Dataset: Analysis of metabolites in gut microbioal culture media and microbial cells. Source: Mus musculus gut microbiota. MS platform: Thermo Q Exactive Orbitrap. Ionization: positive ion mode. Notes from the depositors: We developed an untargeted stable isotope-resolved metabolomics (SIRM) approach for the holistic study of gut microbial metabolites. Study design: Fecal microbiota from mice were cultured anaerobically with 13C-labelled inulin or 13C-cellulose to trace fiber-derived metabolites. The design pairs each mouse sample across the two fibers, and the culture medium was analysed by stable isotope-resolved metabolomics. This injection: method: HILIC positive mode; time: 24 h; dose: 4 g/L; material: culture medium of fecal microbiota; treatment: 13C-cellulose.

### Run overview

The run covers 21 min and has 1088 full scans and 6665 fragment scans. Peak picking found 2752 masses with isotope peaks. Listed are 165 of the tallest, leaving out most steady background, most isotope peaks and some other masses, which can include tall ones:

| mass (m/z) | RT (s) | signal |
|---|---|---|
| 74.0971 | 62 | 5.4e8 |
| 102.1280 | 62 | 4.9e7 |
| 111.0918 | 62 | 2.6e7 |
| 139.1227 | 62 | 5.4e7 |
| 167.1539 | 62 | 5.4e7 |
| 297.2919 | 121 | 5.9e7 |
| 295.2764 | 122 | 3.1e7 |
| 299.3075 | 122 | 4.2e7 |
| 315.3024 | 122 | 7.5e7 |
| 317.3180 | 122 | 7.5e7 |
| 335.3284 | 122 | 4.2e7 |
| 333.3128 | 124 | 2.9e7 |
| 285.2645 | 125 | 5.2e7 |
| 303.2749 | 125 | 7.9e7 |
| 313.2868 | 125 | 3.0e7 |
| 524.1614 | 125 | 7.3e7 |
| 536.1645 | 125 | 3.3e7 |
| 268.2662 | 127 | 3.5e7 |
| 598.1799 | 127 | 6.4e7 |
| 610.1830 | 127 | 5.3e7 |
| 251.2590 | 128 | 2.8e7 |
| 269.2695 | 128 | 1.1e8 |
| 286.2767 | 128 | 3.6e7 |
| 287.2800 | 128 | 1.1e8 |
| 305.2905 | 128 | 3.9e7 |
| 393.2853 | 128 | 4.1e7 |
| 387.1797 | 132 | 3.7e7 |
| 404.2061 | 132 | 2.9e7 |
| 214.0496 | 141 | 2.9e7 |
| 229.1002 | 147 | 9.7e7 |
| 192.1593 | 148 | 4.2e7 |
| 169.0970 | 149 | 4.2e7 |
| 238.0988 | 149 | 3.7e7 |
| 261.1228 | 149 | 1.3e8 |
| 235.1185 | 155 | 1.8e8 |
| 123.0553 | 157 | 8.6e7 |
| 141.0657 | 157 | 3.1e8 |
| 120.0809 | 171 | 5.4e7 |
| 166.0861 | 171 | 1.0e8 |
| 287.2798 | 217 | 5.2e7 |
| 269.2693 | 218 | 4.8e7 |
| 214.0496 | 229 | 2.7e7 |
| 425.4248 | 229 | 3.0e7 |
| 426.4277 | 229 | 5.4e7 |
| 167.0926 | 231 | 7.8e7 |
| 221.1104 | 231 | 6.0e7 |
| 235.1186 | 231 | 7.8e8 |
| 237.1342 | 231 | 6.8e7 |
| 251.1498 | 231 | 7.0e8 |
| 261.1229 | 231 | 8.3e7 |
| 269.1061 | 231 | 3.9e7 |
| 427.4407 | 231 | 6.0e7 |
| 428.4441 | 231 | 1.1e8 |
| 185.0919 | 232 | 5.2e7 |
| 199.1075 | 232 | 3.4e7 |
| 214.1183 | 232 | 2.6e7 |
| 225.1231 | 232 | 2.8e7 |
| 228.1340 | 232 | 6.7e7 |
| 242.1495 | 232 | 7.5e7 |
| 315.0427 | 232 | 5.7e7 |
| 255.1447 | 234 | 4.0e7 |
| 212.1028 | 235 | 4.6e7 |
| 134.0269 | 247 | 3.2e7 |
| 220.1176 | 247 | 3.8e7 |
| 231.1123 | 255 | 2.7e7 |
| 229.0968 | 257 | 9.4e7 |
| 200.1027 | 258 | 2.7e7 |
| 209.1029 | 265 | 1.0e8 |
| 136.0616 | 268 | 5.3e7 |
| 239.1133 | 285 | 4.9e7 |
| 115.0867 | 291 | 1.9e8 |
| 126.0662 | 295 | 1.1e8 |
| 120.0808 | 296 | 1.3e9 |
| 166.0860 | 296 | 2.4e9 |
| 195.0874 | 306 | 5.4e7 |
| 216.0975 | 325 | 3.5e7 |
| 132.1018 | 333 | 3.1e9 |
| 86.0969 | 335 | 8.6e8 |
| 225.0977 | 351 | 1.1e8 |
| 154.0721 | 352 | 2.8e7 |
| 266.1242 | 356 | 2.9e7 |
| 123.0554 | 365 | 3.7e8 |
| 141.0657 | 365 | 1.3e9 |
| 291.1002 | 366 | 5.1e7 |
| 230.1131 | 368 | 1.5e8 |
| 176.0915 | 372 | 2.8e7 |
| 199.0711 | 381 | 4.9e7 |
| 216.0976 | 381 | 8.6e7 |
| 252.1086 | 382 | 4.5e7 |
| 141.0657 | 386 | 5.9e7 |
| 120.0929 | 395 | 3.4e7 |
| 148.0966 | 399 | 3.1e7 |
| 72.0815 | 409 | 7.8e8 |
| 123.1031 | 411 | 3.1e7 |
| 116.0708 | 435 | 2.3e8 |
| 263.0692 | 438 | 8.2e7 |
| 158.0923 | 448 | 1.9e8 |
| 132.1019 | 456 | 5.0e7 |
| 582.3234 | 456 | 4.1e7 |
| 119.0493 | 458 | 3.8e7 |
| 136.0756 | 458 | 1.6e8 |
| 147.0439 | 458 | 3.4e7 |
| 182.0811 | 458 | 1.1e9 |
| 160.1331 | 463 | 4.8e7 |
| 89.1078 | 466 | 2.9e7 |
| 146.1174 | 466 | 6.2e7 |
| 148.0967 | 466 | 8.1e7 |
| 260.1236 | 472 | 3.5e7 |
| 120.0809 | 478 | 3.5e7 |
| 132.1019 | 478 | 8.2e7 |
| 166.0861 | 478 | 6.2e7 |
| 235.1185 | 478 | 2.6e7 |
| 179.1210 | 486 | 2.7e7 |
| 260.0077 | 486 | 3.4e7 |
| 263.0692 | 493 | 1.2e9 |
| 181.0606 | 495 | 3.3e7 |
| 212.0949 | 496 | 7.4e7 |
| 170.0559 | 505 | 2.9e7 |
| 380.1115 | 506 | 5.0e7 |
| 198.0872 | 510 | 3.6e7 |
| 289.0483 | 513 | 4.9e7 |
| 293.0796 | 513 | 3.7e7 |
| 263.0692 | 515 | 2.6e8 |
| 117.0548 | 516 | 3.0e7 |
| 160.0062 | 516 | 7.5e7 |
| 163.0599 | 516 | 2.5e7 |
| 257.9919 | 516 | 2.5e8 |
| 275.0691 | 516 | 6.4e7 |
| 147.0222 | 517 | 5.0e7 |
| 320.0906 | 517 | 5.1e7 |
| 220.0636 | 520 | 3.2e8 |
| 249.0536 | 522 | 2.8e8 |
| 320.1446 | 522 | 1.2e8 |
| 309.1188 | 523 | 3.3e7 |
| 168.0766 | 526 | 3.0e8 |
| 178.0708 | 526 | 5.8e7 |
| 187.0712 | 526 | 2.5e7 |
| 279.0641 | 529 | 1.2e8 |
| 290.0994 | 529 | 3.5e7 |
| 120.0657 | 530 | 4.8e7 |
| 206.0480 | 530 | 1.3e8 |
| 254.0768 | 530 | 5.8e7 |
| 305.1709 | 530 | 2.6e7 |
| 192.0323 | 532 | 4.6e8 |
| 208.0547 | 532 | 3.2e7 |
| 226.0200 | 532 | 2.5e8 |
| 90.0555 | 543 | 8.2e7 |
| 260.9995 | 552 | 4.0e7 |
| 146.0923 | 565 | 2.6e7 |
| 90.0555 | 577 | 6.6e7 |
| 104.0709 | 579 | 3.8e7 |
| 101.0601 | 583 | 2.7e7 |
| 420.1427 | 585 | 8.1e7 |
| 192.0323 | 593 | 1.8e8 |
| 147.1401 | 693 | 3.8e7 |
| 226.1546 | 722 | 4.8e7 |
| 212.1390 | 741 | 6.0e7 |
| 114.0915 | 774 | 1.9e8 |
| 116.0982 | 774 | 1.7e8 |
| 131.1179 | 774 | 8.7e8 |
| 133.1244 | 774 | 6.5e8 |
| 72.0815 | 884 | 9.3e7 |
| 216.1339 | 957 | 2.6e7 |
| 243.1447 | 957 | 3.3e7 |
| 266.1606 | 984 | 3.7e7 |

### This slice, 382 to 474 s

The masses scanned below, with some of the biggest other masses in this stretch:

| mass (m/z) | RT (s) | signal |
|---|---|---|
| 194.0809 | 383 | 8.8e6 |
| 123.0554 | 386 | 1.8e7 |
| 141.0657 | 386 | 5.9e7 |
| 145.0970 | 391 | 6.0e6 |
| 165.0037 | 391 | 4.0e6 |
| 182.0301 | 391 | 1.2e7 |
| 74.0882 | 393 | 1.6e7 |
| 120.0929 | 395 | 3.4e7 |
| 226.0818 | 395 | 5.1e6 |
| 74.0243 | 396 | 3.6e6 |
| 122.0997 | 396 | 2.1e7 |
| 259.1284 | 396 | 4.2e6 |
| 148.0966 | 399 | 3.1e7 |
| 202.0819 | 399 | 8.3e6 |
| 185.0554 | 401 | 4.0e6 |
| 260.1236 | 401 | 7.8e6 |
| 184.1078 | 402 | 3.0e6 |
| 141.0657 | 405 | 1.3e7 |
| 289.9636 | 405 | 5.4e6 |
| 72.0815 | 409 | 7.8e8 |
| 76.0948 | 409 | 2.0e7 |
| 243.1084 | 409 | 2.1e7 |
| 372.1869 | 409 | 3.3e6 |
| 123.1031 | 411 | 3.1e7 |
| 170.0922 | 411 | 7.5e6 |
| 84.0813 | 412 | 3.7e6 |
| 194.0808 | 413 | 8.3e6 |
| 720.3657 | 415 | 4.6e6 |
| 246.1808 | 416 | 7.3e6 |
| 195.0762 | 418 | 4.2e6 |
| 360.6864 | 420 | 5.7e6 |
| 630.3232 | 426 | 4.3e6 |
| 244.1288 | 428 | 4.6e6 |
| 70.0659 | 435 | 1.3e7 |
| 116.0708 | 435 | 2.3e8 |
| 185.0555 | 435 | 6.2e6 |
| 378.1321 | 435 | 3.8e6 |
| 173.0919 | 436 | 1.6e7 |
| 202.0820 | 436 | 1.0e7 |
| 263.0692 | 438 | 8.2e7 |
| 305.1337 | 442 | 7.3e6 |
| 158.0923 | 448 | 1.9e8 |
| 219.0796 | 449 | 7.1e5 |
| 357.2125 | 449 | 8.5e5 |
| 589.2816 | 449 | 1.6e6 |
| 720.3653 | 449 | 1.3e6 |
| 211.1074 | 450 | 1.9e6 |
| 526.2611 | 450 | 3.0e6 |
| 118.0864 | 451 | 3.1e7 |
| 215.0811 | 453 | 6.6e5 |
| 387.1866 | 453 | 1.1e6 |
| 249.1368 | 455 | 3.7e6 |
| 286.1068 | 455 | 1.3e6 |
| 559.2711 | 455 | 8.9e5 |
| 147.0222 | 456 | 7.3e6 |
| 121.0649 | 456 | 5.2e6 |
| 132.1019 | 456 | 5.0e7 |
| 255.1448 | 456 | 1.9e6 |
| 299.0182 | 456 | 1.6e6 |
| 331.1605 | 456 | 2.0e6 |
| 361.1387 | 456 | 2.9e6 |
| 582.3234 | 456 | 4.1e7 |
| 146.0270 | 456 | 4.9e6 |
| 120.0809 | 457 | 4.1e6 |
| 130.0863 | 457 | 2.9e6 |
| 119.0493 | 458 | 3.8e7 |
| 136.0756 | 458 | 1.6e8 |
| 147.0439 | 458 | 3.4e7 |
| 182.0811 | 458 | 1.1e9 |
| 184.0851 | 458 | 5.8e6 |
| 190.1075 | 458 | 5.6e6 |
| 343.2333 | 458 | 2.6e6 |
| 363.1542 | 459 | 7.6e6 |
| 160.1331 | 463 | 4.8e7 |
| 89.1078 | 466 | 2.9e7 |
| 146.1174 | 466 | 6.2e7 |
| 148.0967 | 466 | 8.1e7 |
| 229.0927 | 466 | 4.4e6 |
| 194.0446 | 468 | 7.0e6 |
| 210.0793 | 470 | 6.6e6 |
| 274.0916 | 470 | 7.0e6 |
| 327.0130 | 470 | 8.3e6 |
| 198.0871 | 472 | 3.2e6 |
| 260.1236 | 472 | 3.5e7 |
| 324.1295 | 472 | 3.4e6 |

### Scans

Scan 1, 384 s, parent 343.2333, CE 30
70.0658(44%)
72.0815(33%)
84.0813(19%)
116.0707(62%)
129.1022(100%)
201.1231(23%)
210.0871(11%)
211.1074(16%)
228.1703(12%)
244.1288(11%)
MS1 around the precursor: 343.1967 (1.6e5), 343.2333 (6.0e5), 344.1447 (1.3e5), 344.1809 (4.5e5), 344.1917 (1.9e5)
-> [M+H]+ of C16H30N4O4; a weak lead is Lys-Val-Pro, CC(C)C(NC(=O)C(N)CCCCN)C(=O)N1CCCC1C(=O)O or something close to it. Estimated probability 0.65. Class: Carboxylic acids and derivatives.
Peaks:
  70.0658 C4H8N+
  72.0815 C4H10N+
  84.0813 C5H10N+
  116.0707 C5H10NO2+
  129.1022 C6H13N2O+
  201.1231 C9H17N2O3+
  211.1074 C10H15N2O3+
  228.1703 C11H22N3O2+
  244.1288 C10H18N3O4+ (C6H13N lost)

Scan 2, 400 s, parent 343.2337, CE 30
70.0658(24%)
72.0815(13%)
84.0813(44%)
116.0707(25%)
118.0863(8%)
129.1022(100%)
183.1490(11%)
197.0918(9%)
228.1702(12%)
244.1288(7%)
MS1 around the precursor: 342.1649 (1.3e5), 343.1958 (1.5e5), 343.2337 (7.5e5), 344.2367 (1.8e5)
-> [M+H]+ of C16H30N4O4; a weak lead is Lys-Val-Pro, CC(C)C(NC(=O)C(N)CCCCN)C(=O)N1CCCC1C(=O)O or something close to it. Estimated probability 0.67.
Peaks:
  70.0658 C4H8N+
  72.0815 C4H10N+
  84.0813 C5H10N+
  116.0707 C5H10NO2+
  118.0863 C5H12NO2+
  129.1022 C6H13N2O+
  183.1490 C10H19N2O+
  197.0918 C9H13N2O3+
  228.1702 C11H22N3O2+
  244.1288 C10H18N3O4+ (C6H13N lost)

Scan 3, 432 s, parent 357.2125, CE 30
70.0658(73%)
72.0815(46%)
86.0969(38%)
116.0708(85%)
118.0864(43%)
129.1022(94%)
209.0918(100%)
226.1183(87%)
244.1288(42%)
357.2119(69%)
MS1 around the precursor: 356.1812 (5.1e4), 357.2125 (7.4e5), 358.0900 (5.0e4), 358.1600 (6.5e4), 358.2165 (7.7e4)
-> C16H29N4O5+; most likely C16H28N4O5 as [M+H]+. No structure assigned. Estimated probability 0.93.
Peaks:
  70.0658 C4H8N+
  72.0815 C4H10N+
  86.0969 C5H12N+
  116.0708 C5H10NO2+
  118.0864 C5H12NO2+
  129.1022 C6H13N2O+
  209.0918 C10H13N2O3+
  226.1183 C10H16N3O3+
  244.1288 C10H18N3O4+
  357.2119 C16H29N4O5+ precursor

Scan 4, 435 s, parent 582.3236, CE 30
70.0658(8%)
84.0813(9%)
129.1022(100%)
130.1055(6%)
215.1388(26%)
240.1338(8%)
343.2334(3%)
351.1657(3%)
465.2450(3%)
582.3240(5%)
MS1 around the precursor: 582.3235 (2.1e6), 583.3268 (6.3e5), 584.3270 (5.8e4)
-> C26H44N7O8+; most likely C26H43N7O8 as [M+H]+. No structure assigned. Estimated probability 0.92.
Ranked candidates for C26H43N7O8 [M+H]+:
  CC(C)C(NC(=O)C1CCCN1C(=O)C(CCCCN)NC(=O)C(CCC(N)=O)NC(=O)C1CCC(=O)N1)C(=O)O (in silico): 0.21
  not listed: 0.79
Peaks:
  70.0658 C4H8N+
  84.0813 C5H10N+
  129.1022 C6H13N2O+
  215.1388 C10H19N2O3+
  240.1338 C11H18N3O3+
  582.3240 C26H44N7O8+ precursor

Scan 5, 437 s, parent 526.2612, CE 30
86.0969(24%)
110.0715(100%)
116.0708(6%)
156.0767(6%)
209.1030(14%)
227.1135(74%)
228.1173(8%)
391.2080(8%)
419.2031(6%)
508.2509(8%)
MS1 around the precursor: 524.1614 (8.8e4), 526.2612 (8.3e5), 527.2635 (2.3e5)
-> C22H36N7O8+; most likely C22H35N7O8 as [M+H]+. No structure assigned. Estimated probability 0.97.
Ranked candidates for C22H35N7O8 [M+H]+:
  CCC(C)C(NC(=O)CNC(=O)C(N)CCC(=O)O)C(=O)NC(Cc1cnc[nH]1)C(=O)NC(C)C(=O)O (in silico): 0.14
  CC(C)CC(NC(=O)CNC(=O)C(N)CCC(=O)O)C(=O)NC(Cc1cnc[nH]1)C(=O)NC(C)C(=O)O: 0.08
  not listed: 0.78
Peaks:
  86.0969 C5H12N+
  110.0715 C5H8N3+
  116.0708 C5H10NO2+
  156.0767 C6H10N3O2+
  419.2031 C19H27N6O5+
  508.2509 C22H34N7O7+ (H2O lost)

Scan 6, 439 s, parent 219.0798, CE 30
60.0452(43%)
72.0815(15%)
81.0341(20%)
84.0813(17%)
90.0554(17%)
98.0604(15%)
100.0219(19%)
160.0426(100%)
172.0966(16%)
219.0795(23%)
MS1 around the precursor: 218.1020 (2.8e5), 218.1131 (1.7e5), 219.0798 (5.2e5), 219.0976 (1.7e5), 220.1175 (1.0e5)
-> Low-mass fragments fit 98.0604 C5H8NO+, 90.0554 C3H8NO2+, 84.0813 C5H10N+, 81.0341 C5H5O+, 72.0815 C4H10N+.

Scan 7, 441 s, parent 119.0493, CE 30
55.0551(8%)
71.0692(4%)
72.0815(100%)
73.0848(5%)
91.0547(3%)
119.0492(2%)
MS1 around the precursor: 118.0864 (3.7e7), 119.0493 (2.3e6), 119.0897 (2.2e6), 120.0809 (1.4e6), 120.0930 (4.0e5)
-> Best ion formula, uncertain: C8H7O+. The call may need more than this one scan. Some main peaks are unassigned, so the spectrum may be mixed. The spectrum may be mixed.

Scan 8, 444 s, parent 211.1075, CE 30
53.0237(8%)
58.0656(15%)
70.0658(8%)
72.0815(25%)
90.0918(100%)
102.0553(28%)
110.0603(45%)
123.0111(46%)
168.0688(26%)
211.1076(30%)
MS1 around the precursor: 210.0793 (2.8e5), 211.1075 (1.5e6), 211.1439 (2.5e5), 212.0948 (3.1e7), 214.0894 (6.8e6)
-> Best ion formula, uncertain: C10H15N2O3+. The call may need more than this one scan. Estimated probability 0.84.
Peaks:
  58.0656 C3H8N+
  70.0658 C4H8N+
  72.0815 C4H10N+
  90.0918 C4H12NO+
  102.0553 C4H8NO2+
  110.0603 C6H8NO+
  211.1076 C10H15N2O3+ precursor

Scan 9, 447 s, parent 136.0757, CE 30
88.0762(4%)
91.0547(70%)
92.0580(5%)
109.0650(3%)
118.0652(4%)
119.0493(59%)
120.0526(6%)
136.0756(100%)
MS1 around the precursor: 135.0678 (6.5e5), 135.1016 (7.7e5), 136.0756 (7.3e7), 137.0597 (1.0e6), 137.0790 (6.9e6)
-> Composition C8H10NO+; not identified further. May be an in-source fragment. Estimated probability 1.00.
Peaks:
  91.0547 C7H7+ (CH3NO lost)
  118.0652 C8H8N+ (H2O lost)
  119.0493 C8H7O+ (NH3 lost)
  136.0756 C8H10NO+ precursor

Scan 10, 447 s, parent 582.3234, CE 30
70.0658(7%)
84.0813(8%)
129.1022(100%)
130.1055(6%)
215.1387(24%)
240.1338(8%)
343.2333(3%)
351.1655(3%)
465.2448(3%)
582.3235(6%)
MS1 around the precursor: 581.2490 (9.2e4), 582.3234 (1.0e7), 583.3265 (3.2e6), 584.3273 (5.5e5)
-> C26H44N7O8+; most likely C26H43N7O8 as [M+H]+. No structure assigned. Estimated probability 0.92.
Ranked candidates for C26H43N7O8 [M+H]+:
  CC(C)C(NC(=O)C1CCCN1C(=O)C(CCCCN)NC(=O)C(CCC(N)=O)NC(=O)C1CCC(=O)N1)C(=O)O (in silico): 0.21
  not listed: 0.79
Peaks:
  70.0658 C4H8N+
  84.0813 C5H10N+
  129.1022 C6H13N2O+
  215.1387 C10H19N2O3+
  240.1338 C11H18N3O3+
  582.3235 C26H44N7O8+ precursor

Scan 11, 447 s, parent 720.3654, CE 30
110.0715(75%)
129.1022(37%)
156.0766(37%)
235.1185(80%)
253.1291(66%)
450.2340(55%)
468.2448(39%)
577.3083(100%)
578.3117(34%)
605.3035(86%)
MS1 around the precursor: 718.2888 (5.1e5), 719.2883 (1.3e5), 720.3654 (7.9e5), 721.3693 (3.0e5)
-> C32H50N9O10+; most likely C32H49N9O10 as [M+H]+. No structure assigned. Estimated probability 0.92.
Peaks:
  110.0715 C5H8N3+
  129.1022 C6H13N2O+
  156.0766 C6H10N3O2+
  468.2448 C21H34N5O7+
  577.3083 C26H41N8O7+
  605.3035 C27H41N8O8+

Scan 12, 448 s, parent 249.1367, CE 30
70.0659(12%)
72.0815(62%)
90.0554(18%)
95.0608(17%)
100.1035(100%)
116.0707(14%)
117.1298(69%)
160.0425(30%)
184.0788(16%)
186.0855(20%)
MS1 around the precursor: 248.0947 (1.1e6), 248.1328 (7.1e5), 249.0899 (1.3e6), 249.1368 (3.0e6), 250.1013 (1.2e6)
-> Low-mass fragments fit 116.0707 C5H10NO2+, 95.0608 C5H7N2+, 90.0554 C3H8NO2+, 72.0815 C4H10N+, 70.0659 C4H8N+.

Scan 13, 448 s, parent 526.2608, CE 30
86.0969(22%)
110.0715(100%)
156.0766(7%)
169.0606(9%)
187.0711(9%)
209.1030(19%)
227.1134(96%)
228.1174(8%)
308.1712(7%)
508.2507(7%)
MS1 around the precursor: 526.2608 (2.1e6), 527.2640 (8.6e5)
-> C22H36N7O8+; most likely C22H35N7O8 as [M+H]+. No structure assigned. Estimated probability 0.97.
Ranked candidates for C22H35N7O8 [M+H]+:
  CCC(C)C(NC(=O)CNC(=O)C(N)CCC(=O)O)C(=O)NC(Cc1cnc[nH]1)C(=O)NC(C)C(=O)O (in silico): 0.14
  CC(C)CC(NC(=O)CNC(=O)C(N)CCC(=O)O)C(=O)NC(Cc1cnc[nH]1)C(=O)NC(C)C(=O)O: 0.08
  not listed: 0.78
Peaks:
  86.0969 C5H12N+
  110.0715 C5H8N3+
  156.0766 C6H10N3O2+
  169.0606 C7H9N2O3+
  187.0711 C7H11N2O4+
  508.2507 C22H34N7O7+ (H2O lost)

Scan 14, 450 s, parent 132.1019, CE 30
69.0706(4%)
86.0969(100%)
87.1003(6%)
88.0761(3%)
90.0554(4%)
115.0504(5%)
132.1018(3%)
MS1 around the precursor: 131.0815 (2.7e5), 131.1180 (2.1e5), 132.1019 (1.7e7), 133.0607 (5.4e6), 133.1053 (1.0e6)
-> C6H14NO2+; most likely C6H13NO2 as [M+H]+. No structure assigned. Estimated probability 0.96.
Ranked candidates for C6H13NO2 [M+H]+:
  Leucine, CC(C)CC(N)C(=O)O: 0.31
  Isoleucine, CCC(C)C(N)C(=O)O: 0.05
  not listed: 0.64
Peaks:
  69.0706 C5H9+ (CH5NO2 lost)
  86.0969 C5H12N+ (CH2O2 lost)
  132.1018 C6H14NO2+ precursor

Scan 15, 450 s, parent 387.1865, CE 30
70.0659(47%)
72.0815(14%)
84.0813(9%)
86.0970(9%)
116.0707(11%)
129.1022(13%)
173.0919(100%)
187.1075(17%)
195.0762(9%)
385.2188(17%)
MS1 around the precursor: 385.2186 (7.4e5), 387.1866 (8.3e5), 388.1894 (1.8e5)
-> C16H27N4O7+; most likely C16H26N4O7 as [M+H]+. No structure assigned. Estimated probability 0.95.
Ranked candidates for C16H26N4O7 [M+H]+:
  CC(C)C(N)C(=O)NC(CC(=O)O)C(=O)NCC(=O)N1CCCC1C(=O)O (in silico): 0.12
  not listed: 0.88
Peaks:
  70.0659 C4H8N+
  72.0815 C4H10N+
  84.0813 C5H10N+
  86.0970 C5H12N+
  116.0707 C5H10NO2+
  129.1022 C6H13N2O+
  173.0919 C7H13N2O3+
  187.1075 C8H15N2O3+
  195.0762 C9H11N2O3+

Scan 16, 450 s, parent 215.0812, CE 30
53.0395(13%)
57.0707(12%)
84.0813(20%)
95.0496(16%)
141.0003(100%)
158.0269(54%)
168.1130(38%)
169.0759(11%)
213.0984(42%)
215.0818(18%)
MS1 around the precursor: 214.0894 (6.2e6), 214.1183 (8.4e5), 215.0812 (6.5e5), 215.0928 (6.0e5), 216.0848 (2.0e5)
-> Best ion formula, uncertain: C12H11N2O2+. The call may need more than this one scan. Some main peaks are unassigned, so the spectrum may be mixed.

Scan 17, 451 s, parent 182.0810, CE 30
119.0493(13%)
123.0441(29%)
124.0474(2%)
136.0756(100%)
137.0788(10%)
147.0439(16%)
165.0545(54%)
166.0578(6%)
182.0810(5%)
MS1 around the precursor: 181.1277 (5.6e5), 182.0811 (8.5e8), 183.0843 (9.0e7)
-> Tyrosine, C9H11NO3, [M+H]+, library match (level 2). SMILES C(c1ccc(O)cc1)C(N)C(=O)O.
Peaks:
  119.0493 C8H7O+ (CH5NO2 lost)
  123.0441 C7H7O2+ (C2H5NO lost)
  136.0756 C8H10NO+ (CH2O2 lost)
  147.0439 C9H7O2+ (H2O + NH3 lost)
  165.0545 C9H9O3+ (NH3 lost)
  182.0810 C9H12NO3+ precursor

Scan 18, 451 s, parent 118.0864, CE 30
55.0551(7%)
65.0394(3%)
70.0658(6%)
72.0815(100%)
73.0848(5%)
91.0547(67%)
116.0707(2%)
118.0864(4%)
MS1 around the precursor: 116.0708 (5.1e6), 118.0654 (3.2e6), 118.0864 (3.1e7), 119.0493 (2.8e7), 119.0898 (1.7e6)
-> Composition C5H12NO2+; not identified further. Estimated probability 1.00.
Peaks:
  55.0551 C4H7+ (CH5NO2 lost)
  70.0658 C4H8N+ (CH4O2 lost)
  72.0815 C4H10N+ (CH2O2 lost)
  118.0864 C5H12NO2+ precursor

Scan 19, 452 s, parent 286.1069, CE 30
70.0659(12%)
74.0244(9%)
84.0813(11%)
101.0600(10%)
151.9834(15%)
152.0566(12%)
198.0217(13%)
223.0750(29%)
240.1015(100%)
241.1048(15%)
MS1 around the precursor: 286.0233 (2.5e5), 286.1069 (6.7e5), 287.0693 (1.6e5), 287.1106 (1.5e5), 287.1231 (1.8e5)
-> Composition C16H16NO4+; not identified further. Estimated probability 0.96.
Peaks:
  70.0659 C4H8N+
  74.0244 C2H4NO2+
  84.0813 C5H10N+
  101.0600 C5H9O2+
  223.0750 C15H11O2+ (CH5NO2 lost)
  240.1015 C15H14NO2+ (CH2O2 lost)

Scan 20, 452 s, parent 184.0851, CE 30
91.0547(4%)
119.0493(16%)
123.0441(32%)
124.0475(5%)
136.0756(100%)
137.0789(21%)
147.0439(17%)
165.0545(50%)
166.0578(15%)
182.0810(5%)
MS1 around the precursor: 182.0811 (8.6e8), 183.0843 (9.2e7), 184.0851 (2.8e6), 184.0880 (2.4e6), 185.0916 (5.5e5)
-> Low-mass fragments fit 136.0756 C8H10NO+, 123.0441 C7H7O2+.

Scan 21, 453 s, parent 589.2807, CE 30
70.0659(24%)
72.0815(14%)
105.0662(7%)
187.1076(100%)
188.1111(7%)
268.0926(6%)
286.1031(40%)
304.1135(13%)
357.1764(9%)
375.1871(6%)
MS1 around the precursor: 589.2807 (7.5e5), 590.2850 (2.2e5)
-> C24H41N6O11+; most likely C24H40N6O11 as [M+H]+. No structure assigned. A better scan would help confirm this. Estimated probability 0.84.
Peaks:
  70.0659 C4H8N+
  72.0815 C4H10N+
  105.0662 C3H9N2O2+
  187.1076 C8H15N2O3+
  268.0926 C11H14N3O5+
  286.1031 C11H16N3O6+

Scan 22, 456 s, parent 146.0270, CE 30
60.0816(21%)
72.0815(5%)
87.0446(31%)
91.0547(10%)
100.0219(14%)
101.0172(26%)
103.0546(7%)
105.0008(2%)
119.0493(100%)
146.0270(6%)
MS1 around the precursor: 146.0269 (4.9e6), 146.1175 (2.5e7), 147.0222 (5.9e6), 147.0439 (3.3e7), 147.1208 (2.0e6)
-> Best ion formula, uncertain: C5H8NO2S+. The call may need more than this one scan. Some main peaks are unassigned, so the spectrum may be mixed. The spectrum may be mixed.

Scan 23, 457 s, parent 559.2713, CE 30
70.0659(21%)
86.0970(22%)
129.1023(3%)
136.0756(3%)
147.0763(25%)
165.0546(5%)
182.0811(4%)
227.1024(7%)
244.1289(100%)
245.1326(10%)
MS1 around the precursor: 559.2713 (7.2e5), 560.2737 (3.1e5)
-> Composition C23H39N6O10+; not identified further. Estimated probability 0.98.
Peaks:
  70.0659 C4H8N+
  86.0970 C5H12N+
  147.0763 C5H11N2O3+
  165.0546 C9H9O3+
  182.0811 C9H12NO3+
  227.1024 C10H15N2O4+
  244.1289 C10H18N3O4+

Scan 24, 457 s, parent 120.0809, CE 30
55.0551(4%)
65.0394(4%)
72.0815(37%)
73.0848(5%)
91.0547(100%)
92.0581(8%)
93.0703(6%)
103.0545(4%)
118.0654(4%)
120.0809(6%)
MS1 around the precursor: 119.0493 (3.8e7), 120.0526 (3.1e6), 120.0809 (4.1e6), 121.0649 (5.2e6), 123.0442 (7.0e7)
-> Composition C8H10N+; not identified further. Estimated probability 0.99.
Peaks:
  91.0547 C7H7+ (CH3N lost)
  93.0703 C7H9+ (HCN lost)
  120.0809 C8H10N+ precursor

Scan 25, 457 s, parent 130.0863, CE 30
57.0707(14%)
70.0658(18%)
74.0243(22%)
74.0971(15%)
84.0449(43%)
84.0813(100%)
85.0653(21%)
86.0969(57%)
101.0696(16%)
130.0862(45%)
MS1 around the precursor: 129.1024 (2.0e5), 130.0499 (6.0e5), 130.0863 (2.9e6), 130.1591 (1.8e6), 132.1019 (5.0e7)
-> Composition C6H12NO2+; not identified further. May be an in-source fragment. Estimated probability 1.00.
Peaks:
  57.0707 C4H9+ (C2H3NO2 lost)
  70.0658 C4H8N+ (C2H4O2 lost)
  74.0243 C2H4NO2+ (C4H8 lost)
  74.0971 C4H12N+ (C2O2 lost)
  84.0449 C4H6NO+ (C2H6O lost)
  84.0813 C5H10N+ (CH2O2 lost)
  85.0653 C5H9O+ (CH3NO lost)
  86.0969 C5H12N+ (CO2 lost)
  130.0862 C6H12NO2+ precursor

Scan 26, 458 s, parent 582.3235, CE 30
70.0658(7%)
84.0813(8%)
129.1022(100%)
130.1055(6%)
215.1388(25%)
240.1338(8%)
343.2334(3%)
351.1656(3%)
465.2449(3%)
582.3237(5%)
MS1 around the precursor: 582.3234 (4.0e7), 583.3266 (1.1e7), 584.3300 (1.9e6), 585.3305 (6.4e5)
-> C26H44N7O8+; most likely C26H43N7O8 as [M+H]+. No structure assigned. Estimated probability 0.92.
Ranked candidates for C26H43N7O8 [M+H]+:
  CC(C)C(NC(=O)C1CCCN1C(=O)C(CCCCN)NC(=O)C(CCC(N)=O)NC(=O)C1CCC(=O)N1)C(=O)O (in silico): 0.21
  not listed: 0.79
Peaks:
  70.0658 C4H8N+
  84.0813 C5H10N+
  129.1022 C6H13N2O+
  215.1388 C10H19N2O3+
  240.1338 C11H18N3O3+
  582.3237 C26H44N7O8+ precursor

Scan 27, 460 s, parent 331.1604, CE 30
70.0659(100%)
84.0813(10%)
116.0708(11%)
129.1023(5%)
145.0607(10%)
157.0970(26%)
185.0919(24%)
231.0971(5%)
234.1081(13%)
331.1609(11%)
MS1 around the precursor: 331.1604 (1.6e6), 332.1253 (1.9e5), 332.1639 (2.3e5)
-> C13H23N4O6+; most likely C13H22N4O6 as [M+H]+. No structure assigned. Estimated probability 0.82.
Ranked candidates for C13H22N4O6 [M+H]+:
  CC(NC(=O)CNC(=O)C(CO)NC(=O)C1CCCN1)C(=O)O (in silico): 0.13
  not listed: 0.87
Peaks:
  70.0659 C4H8N+
  84.0813 C5H10N+
  116.0708 C5H10NO2+
  129.1023 C6H13N2O+
  145.0607 C5H9N2O3+
  157.0970 C7H13N2O2+
  185.0919 C8H13N2O3+
  231.0971 C9H15N2O5+
  234.1081 C8H16N3O5+ (C5H7NO lost)
  331.1609 C13H23N4O6+ precursor

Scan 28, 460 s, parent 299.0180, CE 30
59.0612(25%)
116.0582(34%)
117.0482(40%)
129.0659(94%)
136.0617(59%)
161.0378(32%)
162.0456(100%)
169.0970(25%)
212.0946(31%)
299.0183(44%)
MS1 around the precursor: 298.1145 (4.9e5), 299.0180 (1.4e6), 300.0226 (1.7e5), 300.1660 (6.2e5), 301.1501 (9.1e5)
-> Low-mass fragments fit 136.0617 C5H6N5+, 129.0659 C5H9N2O2+.

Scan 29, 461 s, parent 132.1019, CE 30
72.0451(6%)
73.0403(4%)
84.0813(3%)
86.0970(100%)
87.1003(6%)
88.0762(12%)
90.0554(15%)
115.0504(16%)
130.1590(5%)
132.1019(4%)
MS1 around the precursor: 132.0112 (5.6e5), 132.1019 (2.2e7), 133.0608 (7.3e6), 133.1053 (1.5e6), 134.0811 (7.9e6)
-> Composition C6H14NO2+; not identified further. Estimated probability 1.00.
Peaks:
  72.0451 C3H6NO+ (C3H8O lost)
  86.0970 C5H12N+ (CH2O2 lost)
  88.0762 C4H10NO+ (C2H4O lost)
  90.0554 C3H8NO2+ (C3H6 lost)
  132.1019 C6H14NO2+ precursor

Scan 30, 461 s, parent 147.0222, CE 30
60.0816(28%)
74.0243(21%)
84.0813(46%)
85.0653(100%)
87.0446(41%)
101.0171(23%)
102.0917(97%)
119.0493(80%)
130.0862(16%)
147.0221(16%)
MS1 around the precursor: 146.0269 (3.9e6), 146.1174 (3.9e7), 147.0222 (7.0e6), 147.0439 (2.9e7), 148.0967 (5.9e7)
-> Best ion formula, uncertain: C4H7N2O2S+. The call may need more than this one scan. Some main peaks are unassigned, so the spectrum may be mixed. The spectrum may be mixed.

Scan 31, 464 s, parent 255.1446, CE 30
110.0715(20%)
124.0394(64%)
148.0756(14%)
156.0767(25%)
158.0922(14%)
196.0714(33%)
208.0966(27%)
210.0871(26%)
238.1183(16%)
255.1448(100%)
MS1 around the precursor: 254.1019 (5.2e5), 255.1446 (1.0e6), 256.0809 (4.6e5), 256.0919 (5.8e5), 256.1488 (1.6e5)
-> Best ion formula, uncertain: C11H19N4O3+. Estimated probability 0.65.
Peaks:
  110.0715 C5H8N3+
  124.0394 C6H6NO2+
  148.0756 C9H10NO+
  156.0767 C6H10N3O2+ (C5H9NO lost)
  158.0922 C6H12N3O2+ (C5H7NO lost)
  196.0714 C8H10N3O3+ (C3H9N lost)
  210.0871 C9H12N3O3+ (C2H7N lost)
  238.1183 C11H16N3O3+ (NH3 lost)
  255.1448 C11H19N4O3+ precursor

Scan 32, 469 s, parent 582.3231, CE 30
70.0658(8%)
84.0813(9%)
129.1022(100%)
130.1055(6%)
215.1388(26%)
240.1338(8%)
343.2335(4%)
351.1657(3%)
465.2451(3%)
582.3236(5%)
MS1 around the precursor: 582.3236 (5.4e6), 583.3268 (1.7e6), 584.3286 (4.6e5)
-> C26H44N7O8+; most likely C26H43N7O8 as [M+H]+. No structure assigned. Estimated probability 0.92. Class: Polypeptides.
Ranked candidates for C26H43N7O8 [M+H]+:
  CC(C)C(NC(=O)C1CCCN1C(=O)C(CCCCN)NC(=O)C(CCC(N)=O)NC(=O)C1CCC(=O)N1)C(=O)O (in silico): 0.21
  not listed: 0.79
Peaks:
  70.0658 C4H8N+
  84.0813 C5H10N+
  129.1022 C6H13N2O+
  215.1388 C10H19N2O3+
  240.1338 C11H18N3O3+
  582.3236 C26H44N7O8+ precursor

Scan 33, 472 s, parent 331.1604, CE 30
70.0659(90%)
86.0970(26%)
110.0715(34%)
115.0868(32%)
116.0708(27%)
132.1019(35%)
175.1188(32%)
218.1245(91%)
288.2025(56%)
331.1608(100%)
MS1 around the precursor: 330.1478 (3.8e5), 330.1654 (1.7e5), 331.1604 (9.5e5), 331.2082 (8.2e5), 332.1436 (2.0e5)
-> C13H23N4O6+; most likely C13H22N4O6 as [M+H]+. No structure assigned. A better scan would help confirm this. Estimated probability 0.77. The spectrum may be mixed.
Peaks:
  70.0659 C4H8N+
  86.0970 C5H12N+
  110.0715 C5H8N3+
  115.0868 C5H11N2O+
  116.0708 C5H10NO2+
  132.1019 C6H14NO2+
  175.1188 C6H15N4O2+
  331.1608 C13H23N4O6+ precursor

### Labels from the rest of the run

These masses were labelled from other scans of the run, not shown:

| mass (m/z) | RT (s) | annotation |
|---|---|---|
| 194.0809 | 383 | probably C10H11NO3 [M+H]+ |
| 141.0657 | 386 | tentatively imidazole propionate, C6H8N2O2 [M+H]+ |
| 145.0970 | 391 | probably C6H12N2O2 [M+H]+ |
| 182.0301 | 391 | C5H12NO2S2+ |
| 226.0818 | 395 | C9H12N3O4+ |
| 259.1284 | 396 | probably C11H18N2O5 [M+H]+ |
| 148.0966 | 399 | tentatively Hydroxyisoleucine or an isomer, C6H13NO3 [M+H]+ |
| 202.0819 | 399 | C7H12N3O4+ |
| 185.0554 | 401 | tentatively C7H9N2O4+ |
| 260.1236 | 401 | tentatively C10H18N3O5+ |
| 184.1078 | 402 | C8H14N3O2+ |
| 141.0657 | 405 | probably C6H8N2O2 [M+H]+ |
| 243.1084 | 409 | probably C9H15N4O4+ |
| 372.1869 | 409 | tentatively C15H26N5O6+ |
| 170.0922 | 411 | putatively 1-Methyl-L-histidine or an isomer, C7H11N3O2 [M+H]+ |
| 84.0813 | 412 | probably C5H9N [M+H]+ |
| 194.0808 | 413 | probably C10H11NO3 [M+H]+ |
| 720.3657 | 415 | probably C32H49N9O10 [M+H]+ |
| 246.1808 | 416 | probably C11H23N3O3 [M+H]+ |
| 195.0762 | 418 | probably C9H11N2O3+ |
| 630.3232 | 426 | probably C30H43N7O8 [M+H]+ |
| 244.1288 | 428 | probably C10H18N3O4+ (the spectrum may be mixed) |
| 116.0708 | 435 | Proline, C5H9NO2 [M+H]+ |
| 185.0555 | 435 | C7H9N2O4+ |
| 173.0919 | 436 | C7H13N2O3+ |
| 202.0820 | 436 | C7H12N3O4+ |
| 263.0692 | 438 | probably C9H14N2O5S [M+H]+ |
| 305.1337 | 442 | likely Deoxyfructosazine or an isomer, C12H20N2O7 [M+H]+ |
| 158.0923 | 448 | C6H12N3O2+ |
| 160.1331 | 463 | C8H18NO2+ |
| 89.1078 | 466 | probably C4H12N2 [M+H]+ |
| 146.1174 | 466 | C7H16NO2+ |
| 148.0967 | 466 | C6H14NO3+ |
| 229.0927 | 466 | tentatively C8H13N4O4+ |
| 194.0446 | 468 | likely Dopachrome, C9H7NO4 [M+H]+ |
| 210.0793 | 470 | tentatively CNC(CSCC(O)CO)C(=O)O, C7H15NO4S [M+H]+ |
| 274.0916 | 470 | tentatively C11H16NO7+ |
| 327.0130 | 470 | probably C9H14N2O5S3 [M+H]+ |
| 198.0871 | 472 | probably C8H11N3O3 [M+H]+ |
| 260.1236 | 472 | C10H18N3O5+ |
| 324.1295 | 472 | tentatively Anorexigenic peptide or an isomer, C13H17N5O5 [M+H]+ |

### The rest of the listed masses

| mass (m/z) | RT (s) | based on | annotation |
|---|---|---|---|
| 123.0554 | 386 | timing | probably [M+H-H2O]+ of the molecule that gives 141.0657 (tentatively imidazole propionate) |
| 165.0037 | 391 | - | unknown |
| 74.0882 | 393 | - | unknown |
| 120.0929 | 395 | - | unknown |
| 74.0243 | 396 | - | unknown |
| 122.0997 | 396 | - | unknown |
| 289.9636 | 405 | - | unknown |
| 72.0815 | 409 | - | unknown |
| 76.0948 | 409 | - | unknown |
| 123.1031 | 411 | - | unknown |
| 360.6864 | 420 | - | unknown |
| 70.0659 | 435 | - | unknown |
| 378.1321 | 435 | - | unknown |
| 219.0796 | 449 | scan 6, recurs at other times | unknown (perhaps background, or a peak's tail) |
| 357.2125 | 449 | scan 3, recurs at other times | probably C16H28N4O5 [M+H]+ (perhaps background, or a peak's tail) |
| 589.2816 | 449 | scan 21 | probably C24H40N6O11 [M+H]+ |
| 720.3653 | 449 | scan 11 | probably C32H49N9O10 [M+H]+ |
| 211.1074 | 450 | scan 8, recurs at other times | tentatively C10H15N2O3+ (perhaps background, or a peak's tail) |
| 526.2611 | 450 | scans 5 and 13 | probably C22H35N7O8 [M+H]+ |
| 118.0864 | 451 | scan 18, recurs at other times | C5H12NO2+ (perhaps background, or a peak's tail) |
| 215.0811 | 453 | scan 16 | tentatively C12H11N2O2+ (the spectrum may be mixed) |
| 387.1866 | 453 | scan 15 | probably C16H26N4O7 [M+H]+ |
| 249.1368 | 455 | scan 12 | unknown |
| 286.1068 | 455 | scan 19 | C16H16NO4+ |
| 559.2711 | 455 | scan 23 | C23H39N6O10+ |
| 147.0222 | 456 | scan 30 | tentatively C4H7N2O2S+ (the spectrum may be mixed) |
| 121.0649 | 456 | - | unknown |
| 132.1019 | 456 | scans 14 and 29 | probably C6H13NO2 [M+H]+ |
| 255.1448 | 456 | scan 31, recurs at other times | tentatively C11H19N4O3+ (perhaps background, or a peak's tail) |
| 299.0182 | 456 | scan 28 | unknown |
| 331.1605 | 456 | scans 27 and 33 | probably C13H22N4O6 [M+H]+ |
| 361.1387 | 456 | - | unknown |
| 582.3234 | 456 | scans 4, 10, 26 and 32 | probably C26H43N7O8 [M+H]+ |
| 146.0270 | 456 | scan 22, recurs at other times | tentatively C5H8NO2S+ (the spectrum may be mixed) (perhaps background, or a peak's tail) |
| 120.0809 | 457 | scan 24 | C8H10N+ |
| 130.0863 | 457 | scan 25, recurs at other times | C6H12NO2+ (perhaps background, or a peak's tail) |
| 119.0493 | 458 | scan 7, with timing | C8H7O+, probably an in-source fragment of the molecule that gives 182.0811 (putatively Tyrosine) |
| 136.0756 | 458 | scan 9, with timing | C8H10NO+, probably an in-source fragment of the molecule that gives 182.0811 (putatively Tyrosine) |
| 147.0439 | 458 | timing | probably an in-source fragment of the molecule that gives 182.0811 (putatively Tyrosine) |
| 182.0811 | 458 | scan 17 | putatively Tyrosine, C9H11NO3 [M+H]+ |
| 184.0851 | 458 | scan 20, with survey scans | probably an isotope peak of 182.0811 |
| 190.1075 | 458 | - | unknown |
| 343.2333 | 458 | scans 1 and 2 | tentatively Lys-Val-Pro or an isomer, C16H30N4O4 [M+H]+ |
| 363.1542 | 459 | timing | probably [2M+H]+ of the molecule that gives 182.0811 (putatively Tyrosine) |

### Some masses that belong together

- At 386 s, 2 masses probably come from one molecule, tentatively imidazole propionate (C6H8N2O2): 141.0657 [M+H]+ and 123.0554 [M+H-H2O]+.
- At 458 s, 5 masses probably come from one molecule, putatively Tyrosine (C9H11NO3): 182.0811 [M+H]+, 363.1542 [2M+H]+, 119.0493 fragment, 136.0756 fragment and 147.0439 fragment.